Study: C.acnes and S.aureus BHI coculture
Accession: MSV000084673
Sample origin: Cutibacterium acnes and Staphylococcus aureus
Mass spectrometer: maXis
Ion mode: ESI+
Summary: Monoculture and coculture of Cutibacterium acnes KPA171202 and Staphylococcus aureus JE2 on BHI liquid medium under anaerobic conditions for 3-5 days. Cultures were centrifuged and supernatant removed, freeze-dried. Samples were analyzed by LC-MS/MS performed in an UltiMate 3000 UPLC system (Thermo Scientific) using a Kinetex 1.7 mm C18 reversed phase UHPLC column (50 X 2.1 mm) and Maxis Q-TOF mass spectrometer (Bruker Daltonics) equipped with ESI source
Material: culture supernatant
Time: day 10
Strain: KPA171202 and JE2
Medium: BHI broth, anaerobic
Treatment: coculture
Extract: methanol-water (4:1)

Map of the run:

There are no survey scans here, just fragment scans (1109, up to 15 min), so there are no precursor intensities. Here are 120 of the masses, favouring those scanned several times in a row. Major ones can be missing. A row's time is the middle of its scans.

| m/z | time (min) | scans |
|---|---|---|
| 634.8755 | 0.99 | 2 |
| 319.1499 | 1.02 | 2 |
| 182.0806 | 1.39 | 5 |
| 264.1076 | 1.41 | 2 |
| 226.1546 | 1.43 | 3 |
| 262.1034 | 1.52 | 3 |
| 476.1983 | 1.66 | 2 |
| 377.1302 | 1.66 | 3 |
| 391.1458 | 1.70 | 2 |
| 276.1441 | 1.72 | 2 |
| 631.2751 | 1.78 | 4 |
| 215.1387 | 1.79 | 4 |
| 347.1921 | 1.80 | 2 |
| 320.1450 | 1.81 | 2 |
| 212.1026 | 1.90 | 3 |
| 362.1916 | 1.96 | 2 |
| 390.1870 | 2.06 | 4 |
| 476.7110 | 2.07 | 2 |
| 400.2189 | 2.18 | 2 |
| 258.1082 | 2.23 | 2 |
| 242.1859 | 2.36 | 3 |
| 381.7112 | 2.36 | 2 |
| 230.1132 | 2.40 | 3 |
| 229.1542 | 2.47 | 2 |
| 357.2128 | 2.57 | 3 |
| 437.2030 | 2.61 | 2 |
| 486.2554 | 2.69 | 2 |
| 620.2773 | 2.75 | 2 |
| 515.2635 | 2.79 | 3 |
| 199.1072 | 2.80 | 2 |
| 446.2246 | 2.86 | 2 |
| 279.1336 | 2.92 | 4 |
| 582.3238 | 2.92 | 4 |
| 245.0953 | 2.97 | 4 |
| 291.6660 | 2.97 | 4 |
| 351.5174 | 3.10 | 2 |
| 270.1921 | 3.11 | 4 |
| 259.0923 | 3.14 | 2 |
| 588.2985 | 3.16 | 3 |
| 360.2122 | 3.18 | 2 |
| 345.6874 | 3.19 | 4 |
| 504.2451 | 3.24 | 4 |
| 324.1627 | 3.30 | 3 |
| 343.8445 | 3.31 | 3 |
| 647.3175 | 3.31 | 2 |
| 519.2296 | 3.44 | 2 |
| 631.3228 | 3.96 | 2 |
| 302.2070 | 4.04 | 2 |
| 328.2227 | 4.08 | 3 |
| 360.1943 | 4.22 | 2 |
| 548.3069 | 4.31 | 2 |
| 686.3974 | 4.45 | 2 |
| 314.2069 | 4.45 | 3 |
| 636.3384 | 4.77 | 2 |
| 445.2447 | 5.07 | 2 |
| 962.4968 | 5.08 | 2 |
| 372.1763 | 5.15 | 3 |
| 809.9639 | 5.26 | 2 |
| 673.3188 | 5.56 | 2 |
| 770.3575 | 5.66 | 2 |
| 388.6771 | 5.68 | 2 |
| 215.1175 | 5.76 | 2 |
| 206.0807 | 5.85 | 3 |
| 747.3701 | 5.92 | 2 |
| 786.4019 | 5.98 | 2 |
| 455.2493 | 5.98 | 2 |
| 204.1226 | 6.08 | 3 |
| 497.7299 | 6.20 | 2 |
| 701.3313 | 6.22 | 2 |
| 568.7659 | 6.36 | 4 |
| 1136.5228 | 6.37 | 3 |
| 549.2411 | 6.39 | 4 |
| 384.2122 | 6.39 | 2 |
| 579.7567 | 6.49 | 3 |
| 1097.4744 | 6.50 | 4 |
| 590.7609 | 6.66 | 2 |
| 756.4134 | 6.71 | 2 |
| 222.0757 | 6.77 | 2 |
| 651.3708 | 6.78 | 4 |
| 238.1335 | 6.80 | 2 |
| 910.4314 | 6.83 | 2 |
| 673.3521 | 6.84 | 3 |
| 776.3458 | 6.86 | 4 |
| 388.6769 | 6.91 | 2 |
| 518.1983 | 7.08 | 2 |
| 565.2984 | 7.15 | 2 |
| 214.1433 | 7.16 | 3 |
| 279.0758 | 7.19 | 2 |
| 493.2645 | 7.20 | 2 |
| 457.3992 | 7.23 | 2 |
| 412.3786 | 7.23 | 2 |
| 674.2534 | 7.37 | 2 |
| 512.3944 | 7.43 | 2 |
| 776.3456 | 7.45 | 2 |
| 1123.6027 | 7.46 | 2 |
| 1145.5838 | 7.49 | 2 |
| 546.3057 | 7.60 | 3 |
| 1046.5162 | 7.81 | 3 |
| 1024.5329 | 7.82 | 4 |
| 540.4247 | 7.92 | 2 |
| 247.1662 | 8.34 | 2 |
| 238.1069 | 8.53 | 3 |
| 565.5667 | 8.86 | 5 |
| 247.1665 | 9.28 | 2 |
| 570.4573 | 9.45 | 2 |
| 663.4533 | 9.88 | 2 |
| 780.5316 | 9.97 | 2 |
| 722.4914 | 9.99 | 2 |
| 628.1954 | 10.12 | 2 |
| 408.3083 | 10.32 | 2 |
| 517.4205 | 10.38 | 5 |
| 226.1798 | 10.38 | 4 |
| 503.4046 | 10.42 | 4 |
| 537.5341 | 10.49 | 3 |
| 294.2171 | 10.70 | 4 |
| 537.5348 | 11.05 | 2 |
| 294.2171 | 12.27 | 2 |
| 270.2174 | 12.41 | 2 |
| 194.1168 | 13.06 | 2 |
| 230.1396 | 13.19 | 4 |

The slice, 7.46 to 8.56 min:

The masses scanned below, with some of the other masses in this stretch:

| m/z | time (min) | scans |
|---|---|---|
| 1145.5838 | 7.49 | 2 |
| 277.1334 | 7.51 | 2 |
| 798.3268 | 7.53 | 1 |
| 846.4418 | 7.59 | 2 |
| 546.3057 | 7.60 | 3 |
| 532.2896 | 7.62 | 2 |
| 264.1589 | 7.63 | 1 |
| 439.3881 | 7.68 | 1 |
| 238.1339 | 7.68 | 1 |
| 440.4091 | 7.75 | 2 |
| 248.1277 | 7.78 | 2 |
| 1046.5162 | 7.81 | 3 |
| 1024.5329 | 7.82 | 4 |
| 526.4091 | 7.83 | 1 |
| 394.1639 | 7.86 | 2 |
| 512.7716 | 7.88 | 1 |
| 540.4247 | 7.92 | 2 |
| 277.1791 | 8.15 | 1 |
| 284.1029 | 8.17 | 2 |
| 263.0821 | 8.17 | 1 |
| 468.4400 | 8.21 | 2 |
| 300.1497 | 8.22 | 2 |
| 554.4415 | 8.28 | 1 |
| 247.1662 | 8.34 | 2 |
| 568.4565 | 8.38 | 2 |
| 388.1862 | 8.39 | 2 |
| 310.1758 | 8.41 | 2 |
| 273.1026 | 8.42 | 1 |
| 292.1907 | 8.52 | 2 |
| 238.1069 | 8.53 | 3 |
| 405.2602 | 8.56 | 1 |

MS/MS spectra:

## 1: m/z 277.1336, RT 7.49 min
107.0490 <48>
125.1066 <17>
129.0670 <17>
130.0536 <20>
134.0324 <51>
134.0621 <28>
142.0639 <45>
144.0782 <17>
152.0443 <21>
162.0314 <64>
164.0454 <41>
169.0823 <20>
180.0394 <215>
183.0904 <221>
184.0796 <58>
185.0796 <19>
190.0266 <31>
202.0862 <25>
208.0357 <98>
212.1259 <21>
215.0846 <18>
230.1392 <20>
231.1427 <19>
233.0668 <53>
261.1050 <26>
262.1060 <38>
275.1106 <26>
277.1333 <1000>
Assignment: Best ion formula, uncertain: C18H17N2O+. This scan alone may not settle the call.

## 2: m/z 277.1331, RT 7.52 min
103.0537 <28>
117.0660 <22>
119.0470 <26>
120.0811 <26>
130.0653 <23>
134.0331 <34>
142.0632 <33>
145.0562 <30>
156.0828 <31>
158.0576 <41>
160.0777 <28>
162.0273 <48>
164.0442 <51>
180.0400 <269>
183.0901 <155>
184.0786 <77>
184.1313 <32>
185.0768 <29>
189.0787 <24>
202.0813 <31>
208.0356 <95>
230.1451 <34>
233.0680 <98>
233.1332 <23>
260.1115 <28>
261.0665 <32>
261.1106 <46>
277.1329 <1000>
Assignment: Best ion formula, uncertain: C18H17N2O+. This scan alone may not settle the call.

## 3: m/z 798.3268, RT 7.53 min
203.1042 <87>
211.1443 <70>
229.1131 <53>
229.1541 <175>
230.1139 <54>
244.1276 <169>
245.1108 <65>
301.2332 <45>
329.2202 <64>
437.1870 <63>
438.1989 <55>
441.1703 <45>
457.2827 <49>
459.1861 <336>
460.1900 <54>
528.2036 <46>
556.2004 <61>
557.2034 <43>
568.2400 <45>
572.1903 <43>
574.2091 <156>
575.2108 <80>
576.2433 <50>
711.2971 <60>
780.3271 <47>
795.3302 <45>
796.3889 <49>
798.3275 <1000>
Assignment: Likely formula C35H49N7O13 ([M+Na]+, ion C35H49N7NaO13+). Another ion of the same compound would help confirm this.
Annotated peaks:
  229.1131 = C5H17N4O6+
  229.1541 = C11H21N2O3+
  245.1108 = C9H14N6NaO+
  301.2332 = C13H29N6O2+
  329.2202 = C20H29N2O2+
  711.2971 = C34H43N6O11+
  798.3275 = C35H49N7NaO13+ precursor

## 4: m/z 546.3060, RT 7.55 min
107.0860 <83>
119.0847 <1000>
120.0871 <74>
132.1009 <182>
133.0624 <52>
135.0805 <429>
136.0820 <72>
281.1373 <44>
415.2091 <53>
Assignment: Small ions: 135.0805 C9H11O+, 119.0847 C9H11+. No confident formula. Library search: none.

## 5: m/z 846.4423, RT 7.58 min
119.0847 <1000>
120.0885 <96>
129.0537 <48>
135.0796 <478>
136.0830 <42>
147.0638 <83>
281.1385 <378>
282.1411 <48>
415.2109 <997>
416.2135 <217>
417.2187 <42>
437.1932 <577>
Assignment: Small ions: 135.0796 C9H11O+, 119.0847 C9H11+. No confident formula. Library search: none.

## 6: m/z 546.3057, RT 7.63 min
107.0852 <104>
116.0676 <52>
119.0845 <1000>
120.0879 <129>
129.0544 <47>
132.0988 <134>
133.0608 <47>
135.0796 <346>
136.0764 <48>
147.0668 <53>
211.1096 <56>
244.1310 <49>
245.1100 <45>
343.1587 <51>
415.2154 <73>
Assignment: Small ions: 119.0845 C9H11+, 107.0852 C8H11+. No confident formula. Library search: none.

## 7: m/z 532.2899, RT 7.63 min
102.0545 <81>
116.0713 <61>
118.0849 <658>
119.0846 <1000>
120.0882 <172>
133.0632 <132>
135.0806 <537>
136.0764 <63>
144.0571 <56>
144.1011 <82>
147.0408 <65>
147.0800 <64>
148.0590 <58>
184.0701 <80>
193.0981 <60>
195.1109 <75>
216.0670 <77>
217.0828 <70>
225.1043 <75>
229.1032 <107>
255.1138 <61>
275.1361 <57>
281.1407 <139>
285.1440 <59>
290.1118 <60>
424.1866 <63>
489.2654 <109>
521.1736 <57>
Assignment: Small ions: 144.1011 C7H14NO2+, 119.0846 C9H11+, 102.0545 C4H8NO2+. No confident formula. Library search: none.

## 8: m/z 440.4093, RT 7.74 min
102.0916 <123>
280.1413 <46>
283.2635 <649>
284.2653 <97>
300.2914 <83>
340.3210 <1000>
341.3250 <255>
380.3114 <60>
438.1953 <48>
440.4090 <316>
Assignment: Best ion formula, uncertain: C27H54NO3+. This scan alone may not settle the call.
Annotated peaks:
  102.0916 = C5H12NO+
  340.3210 = C21H42NO2+ (loss of C6H12O)
  440.4090 = C27H54NO3+ precursor

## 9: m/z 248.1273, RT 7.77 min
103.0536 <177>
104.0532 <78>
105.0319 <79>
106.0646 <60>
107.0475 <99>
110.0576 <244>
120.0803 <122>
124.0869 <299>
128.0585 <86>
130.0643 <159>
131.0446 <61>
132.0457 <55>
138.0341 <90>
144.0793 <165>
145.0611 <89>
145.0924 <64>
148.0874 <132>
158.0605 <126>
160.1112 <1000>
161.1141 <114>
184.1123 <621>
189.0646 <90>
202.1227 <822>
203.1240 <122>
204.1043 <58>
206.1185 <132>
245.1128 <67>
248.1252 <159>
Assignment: Small ions: 160.1112 C11H14N+, 130.0643 C9H8N+, 120.0803 C8H10N+, 106.0646 C7H8N+, 103.0536 C8H7+. Often a marker: 130.0643 (indole methylene); isomers are possible. No confident formula. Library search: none.

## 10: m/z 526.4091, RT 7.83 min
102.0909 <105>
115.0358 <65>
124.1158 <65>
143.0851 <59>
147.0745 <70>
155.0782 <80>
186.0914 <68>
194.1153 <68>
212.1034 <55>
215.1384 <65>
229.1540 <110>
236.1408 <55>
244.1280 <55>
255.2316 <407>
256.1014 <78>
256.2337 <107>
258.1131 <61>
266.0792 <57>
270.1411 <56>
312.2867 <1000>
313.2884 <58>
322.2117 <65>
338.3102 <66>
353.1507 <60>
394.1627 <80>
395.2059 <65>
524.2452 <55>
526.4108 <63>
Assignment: Best ion formula, uncertain: C30H56NO6+.

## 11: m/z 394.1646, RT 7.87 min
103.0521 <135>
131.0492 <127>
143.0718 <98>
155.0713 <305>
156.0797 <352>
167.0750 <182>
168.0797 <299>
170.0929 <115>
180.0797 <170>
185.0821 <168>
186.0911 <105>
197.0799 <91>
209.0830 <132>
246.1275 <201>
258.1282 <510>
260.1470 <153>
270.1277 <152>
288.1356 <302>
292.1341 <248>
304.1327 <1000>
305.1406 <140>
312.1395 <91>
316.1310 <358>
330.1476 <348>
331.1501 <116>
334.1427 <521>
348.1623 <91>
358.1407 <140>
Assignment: Best ion formula, uncertain: C23H24NO5+.
Annotated peaks:
  131.0492 = C9H7O+
  155.0713 = C11H9N+•
  156.0797 = C11H10N+
  168.0797 = C12H10N+
  180.0797 = C13H10N+
  185.0821 = C12H11NO+•
  186.0911 = C12H12NO+
  197.0799 = C10H13O4+ (loss of C13H11NO)
  209.0830 = C14H11NO+•
  246.1275 = C18H16N+ (loss of C5H8O5)
  270.1277 = C20H16N+ (loss of C3H8O5)
  288.1356 = C17H20O4+•
  304.1327 = C20H18NO2+ (loss of C3H6O3)
  305.1406 = C20H19NO2+•
  316.1310 = C21H18NO2+ (loss of C2H6O3)
  330.1476 = C22H20NO2+ (loss of CH2O2 + H2O)
  334.1427 = C21H20NO3+ (loss of C2H4O2)
  358.1407 = C23H20NO3+ (loss of 2 H2O)

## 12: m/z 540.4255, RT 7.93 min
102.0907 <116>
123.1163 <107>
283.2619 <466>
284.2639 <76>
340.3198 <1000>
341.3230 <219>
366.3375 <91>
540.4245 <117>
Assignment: Likely formula C31H57NO6 ([M+H]+, ion C31H58NO6+).
Annotated peaks:
  102.0907 = C5H12NO+
  123.1163 = C9H15+
  283.2619 = C18H35O2+
  340.3198 = C21H42NO2+
  540.4245 = C31H58NO6+ precursor
Possible structures for C31H57NO6 [M+H]+ (probability):
  CCCCCCCCCCCCCCCC(=O)OCCN1C(C)(C)CC(OC(=O)CCC(=O)O)CC1(C)C (in silico): 23%
  none of these: 77%

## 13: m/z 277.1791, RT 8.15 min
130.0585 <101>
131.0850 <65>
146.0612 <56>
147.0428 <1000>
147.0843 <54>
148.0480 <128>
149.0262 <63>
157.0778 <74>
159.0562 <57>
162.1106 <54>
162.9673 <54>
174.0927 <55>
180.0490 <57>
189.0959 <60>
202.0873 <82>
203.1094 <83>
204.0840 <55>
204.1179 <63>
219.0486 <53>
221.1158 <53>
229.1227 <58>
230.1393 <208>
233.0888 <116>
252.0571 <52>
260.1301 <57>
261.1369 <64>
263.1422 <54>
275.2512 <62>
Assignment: Composition C17H25O3+; not identified further.
Annotated peaks:
  131.0850 = C10H11+ (loss of C7H14O3)
  147.0428 = C9H7O2+ (loss of C8H18O)
  221.1158 = C13H17O3+ (loss of C4H8)

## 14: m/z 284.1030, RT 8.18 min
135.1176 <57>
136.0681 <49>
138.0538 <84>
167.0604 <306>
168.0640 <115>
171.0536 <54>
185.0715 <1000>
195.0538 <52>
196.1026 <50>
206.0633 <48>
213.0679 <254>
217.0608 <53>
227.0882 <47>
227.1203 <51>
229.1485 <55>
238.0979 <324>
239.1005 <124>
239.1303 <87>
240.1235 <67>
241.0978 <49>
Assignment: Best ion formula, uncertain: C15H14N3O3+. This scan alone may not settle the call.

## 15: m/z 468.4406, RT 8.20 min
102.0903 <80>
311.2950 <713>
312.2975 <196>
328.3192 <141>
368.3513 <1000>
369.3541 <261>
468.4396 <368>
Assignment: Composition C29H58NO3+; not identified further. This scan alone may not settle the call.

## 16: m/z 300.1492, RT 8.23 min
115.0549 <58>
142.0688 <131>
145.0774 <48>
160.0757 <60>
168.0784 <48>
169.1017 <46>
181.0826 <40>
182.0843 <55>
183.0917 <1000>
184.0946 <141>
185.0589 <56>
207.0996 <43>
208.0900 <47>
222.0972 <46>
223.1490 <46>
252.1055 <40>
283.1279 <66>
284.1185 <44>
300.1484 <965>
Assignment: Likely formula C20H17N3 ([M+H]+, ion C20H18N3+). This scan alone may not settle the call.
Annotated peaks:
  183.0917 = C12H11N2+ (loss of C8H7N)
  300.1484 = C20H18N3+ precursor

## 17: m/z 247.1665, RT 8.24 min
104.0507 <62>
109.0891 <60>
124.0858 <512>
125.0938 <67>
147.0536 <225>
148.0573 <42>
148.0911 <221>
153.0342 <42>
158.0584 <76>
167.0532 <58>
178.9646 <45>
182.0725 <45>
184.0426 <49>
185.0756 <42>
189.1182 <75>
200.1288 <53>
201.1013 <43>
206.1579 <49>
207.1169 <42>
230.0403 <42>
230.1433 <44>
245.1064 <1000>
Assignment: Best ion formula, uncertain: C12H19N6+. This scan alone may not settle the call. Much of the strong signal is not assigned to this ion.

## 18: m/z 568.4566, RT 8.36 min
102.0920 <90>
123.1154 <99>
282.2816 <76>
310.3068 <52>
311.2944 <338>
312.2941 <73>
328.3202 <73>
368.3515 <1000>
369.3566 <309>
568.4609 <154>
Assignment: Likely formula C33H61NO6 ([M+H]+, ion C33H62NO6+).
Annotated peaks:
  123.1154 = C9H15+
  311.2944 = C20H39O2+
  328.3202 = C20H42NO2+
  368.3515 = C23H46NO2+
  568.4609 = C33H62NO6+ precursor
Possible structures for C33H61NO6 [M+H]+ (probability):
  CCCCCCCCCCCCCCCCCC(=O)OCCN1C(C)(C)CC(OC(=O)CCC(=O)O)CC1(C)C (in silico): 21%
  none of these: 79%

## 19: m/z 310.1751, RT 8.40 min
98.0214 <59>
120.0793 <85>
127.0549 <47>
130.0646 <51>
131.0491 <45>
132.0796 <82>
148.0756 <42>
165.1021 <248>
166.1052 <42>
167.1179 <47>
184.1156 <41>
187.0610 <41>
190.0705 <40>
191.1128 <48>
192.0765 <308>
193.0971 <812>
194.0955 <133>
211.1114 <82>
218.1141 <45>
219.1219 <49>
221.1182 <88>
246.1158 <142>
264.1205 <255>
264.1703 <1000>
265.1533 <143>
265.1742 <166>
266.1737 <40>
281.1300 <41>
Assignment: Best ion formula, uncertain: C15H24N3O4+.
Annotated peaks:
  120.0793 = C8H10N+ (loss of C7H14N2O4)
  130.0646 = C9H8N+ (loss of C6H16N2O4)
  131.0491 = C9H7O+ (loss of C6H17N3O3)
  132.0796 = C9H10N+ (loss of C6H14N2O4)
  148.0756 = C9H10NO+ (loss of C6H14N2O3)
  165.1021 = C9H13N2O+ (loss of C6H11NO3)
  167.1179 = C9H15N2O+ (loss of C6H9NO3)
  192.0765 = C9H10N3O2+ (loss of C6H14O2)
  193.0971 = C10H13N2O2+ (loss of C5H11NO2)
  194.0955 = C14H12N+
  264.1703 = C14H22N3O2+ (loss of CH2O2)
  265.1533 = C14H21N2O3+ (loss of CH3NO)

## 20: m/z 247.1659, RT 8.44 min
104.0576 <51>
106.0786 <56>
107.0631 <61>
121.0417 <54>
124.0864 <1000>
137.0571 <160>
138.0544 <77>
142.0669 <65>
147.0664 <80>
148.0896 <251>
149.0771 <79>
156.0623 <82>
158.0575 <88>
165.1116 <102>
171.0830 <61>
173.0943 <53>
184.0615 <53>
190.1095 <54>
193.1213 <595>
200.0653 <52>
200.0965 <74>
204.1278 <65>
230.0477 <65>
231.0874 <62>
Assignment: Composition C12H19N6+; not identified further.
Annotated peaks:
  124.0864 = C6H10N3+ (loss of C6H9N3)
  147.0664 = C7H7N4+ (loss of C5H12N2)

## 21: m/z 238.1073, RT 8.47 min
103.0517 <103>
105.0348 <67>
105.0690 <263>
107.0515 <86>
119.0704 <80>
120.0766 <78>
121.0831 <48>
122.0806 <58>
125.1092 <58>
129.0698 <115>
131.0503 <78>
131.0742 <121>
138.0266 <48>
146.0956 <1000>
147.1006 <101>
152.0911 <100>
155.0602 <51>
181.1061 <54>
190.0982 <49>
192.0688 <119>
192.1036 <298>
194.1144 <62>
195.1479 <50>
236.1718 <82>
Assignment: [M+H]+ of C12H15NO4; a weak lead is 1-carboxyethylphenylalanine, CC(NC(Cc1ccccc1)C(=O)O)C(=O)O or something close to it. Likely class: Carboxylic acids and derivatives. This scan alone may not settle the call.
Annotated peaks:
  105.0690 = C8H9+ (loss of C4H7NO4)
  119.0704 = C5H11O3+ (loss of C7H5NO)
  122.0806 = C4H12NO3+ (loss of C8H4O)
  129.0698 = C10H9+ (loss of C2H7NO4)
  146.0956 = C10H12N+ (loss of C2H4O4)
Possible structures for C12H15NO4 [M+H]+ (probability):
  1-carboxyethylphenylalanine, CC(NC(Cc1ccccc1)C(=O)O)C(=O)O: 25%
  none of these: 75%

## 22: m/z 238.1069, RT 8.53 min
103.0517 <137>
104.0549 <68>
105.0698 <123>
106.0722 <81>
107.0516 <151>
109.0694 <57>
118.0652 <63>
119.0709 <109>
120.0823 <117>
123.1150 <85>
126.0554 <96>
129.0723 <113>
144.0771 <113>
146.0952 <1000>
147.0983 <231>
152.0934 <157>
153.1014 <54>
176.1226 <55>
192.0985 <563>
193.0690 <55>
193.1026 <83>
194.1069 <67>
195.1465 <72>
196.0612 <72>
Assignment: Composition C12H16NO4+; not identified further. This scan alone may not settle the call.

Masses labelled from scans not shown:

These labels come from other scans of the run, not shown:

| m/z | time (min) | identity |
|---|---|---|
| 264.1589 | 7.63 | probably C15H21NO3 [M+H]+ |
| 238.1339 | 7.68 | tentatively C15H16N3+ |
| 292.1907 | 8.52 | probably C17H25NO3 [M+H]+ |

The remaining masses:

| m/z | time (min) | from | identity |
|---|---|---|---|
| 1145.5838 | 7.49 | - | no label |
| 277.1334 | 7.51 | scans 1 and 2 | tentatively C18H17N2O+ |
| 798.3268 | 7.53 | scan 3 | probably C35H49N7O13 [M+Na]+ |
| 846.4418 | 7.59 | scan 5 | no label |
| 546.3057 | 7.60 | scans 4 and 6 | no label |
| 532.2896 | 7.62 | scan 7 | no label |
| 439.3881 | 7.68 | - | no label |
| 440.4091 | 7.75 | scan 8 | tentatively C27H54NO3+ |
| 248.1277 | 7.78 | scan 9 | no label |
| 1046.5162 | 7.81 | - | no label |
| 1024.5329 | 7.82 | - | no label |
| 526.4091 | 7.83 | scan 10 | tentatively C30H56NO6+ |
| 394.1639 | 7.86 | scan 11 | tentatively C23H24NO5+ |
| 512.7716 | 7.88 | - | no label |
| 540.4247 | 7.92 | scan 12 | probably C31H57NO6 [M+H]+ |
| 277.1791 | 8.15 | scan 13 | C17H25O3+ |
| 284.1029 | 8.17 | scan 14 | tentatively C15H14N3O3+ |
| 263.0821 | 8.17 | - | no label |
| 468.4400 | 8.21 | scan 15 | probably C29H58NO3+ |
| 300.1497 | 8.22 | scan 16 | probably C20H17N3 [M+H]+ |
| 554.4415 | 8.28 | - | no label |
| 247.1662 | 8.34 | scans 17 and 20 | tentatively C12H19N6+ (the spectrum may be mixed) |
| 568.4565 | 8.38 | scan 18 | probably C33H61NO6 [M+H]+ |
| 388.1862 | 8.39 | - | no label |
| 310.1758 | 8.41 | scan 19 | tentatively C15H24N3O4+ |
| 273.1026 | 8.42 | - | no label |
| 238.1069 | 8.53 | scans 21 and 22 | tentatively 1-carboxyethylphenylalanine or an isomer, C12H15NO4 [M+H]+ |
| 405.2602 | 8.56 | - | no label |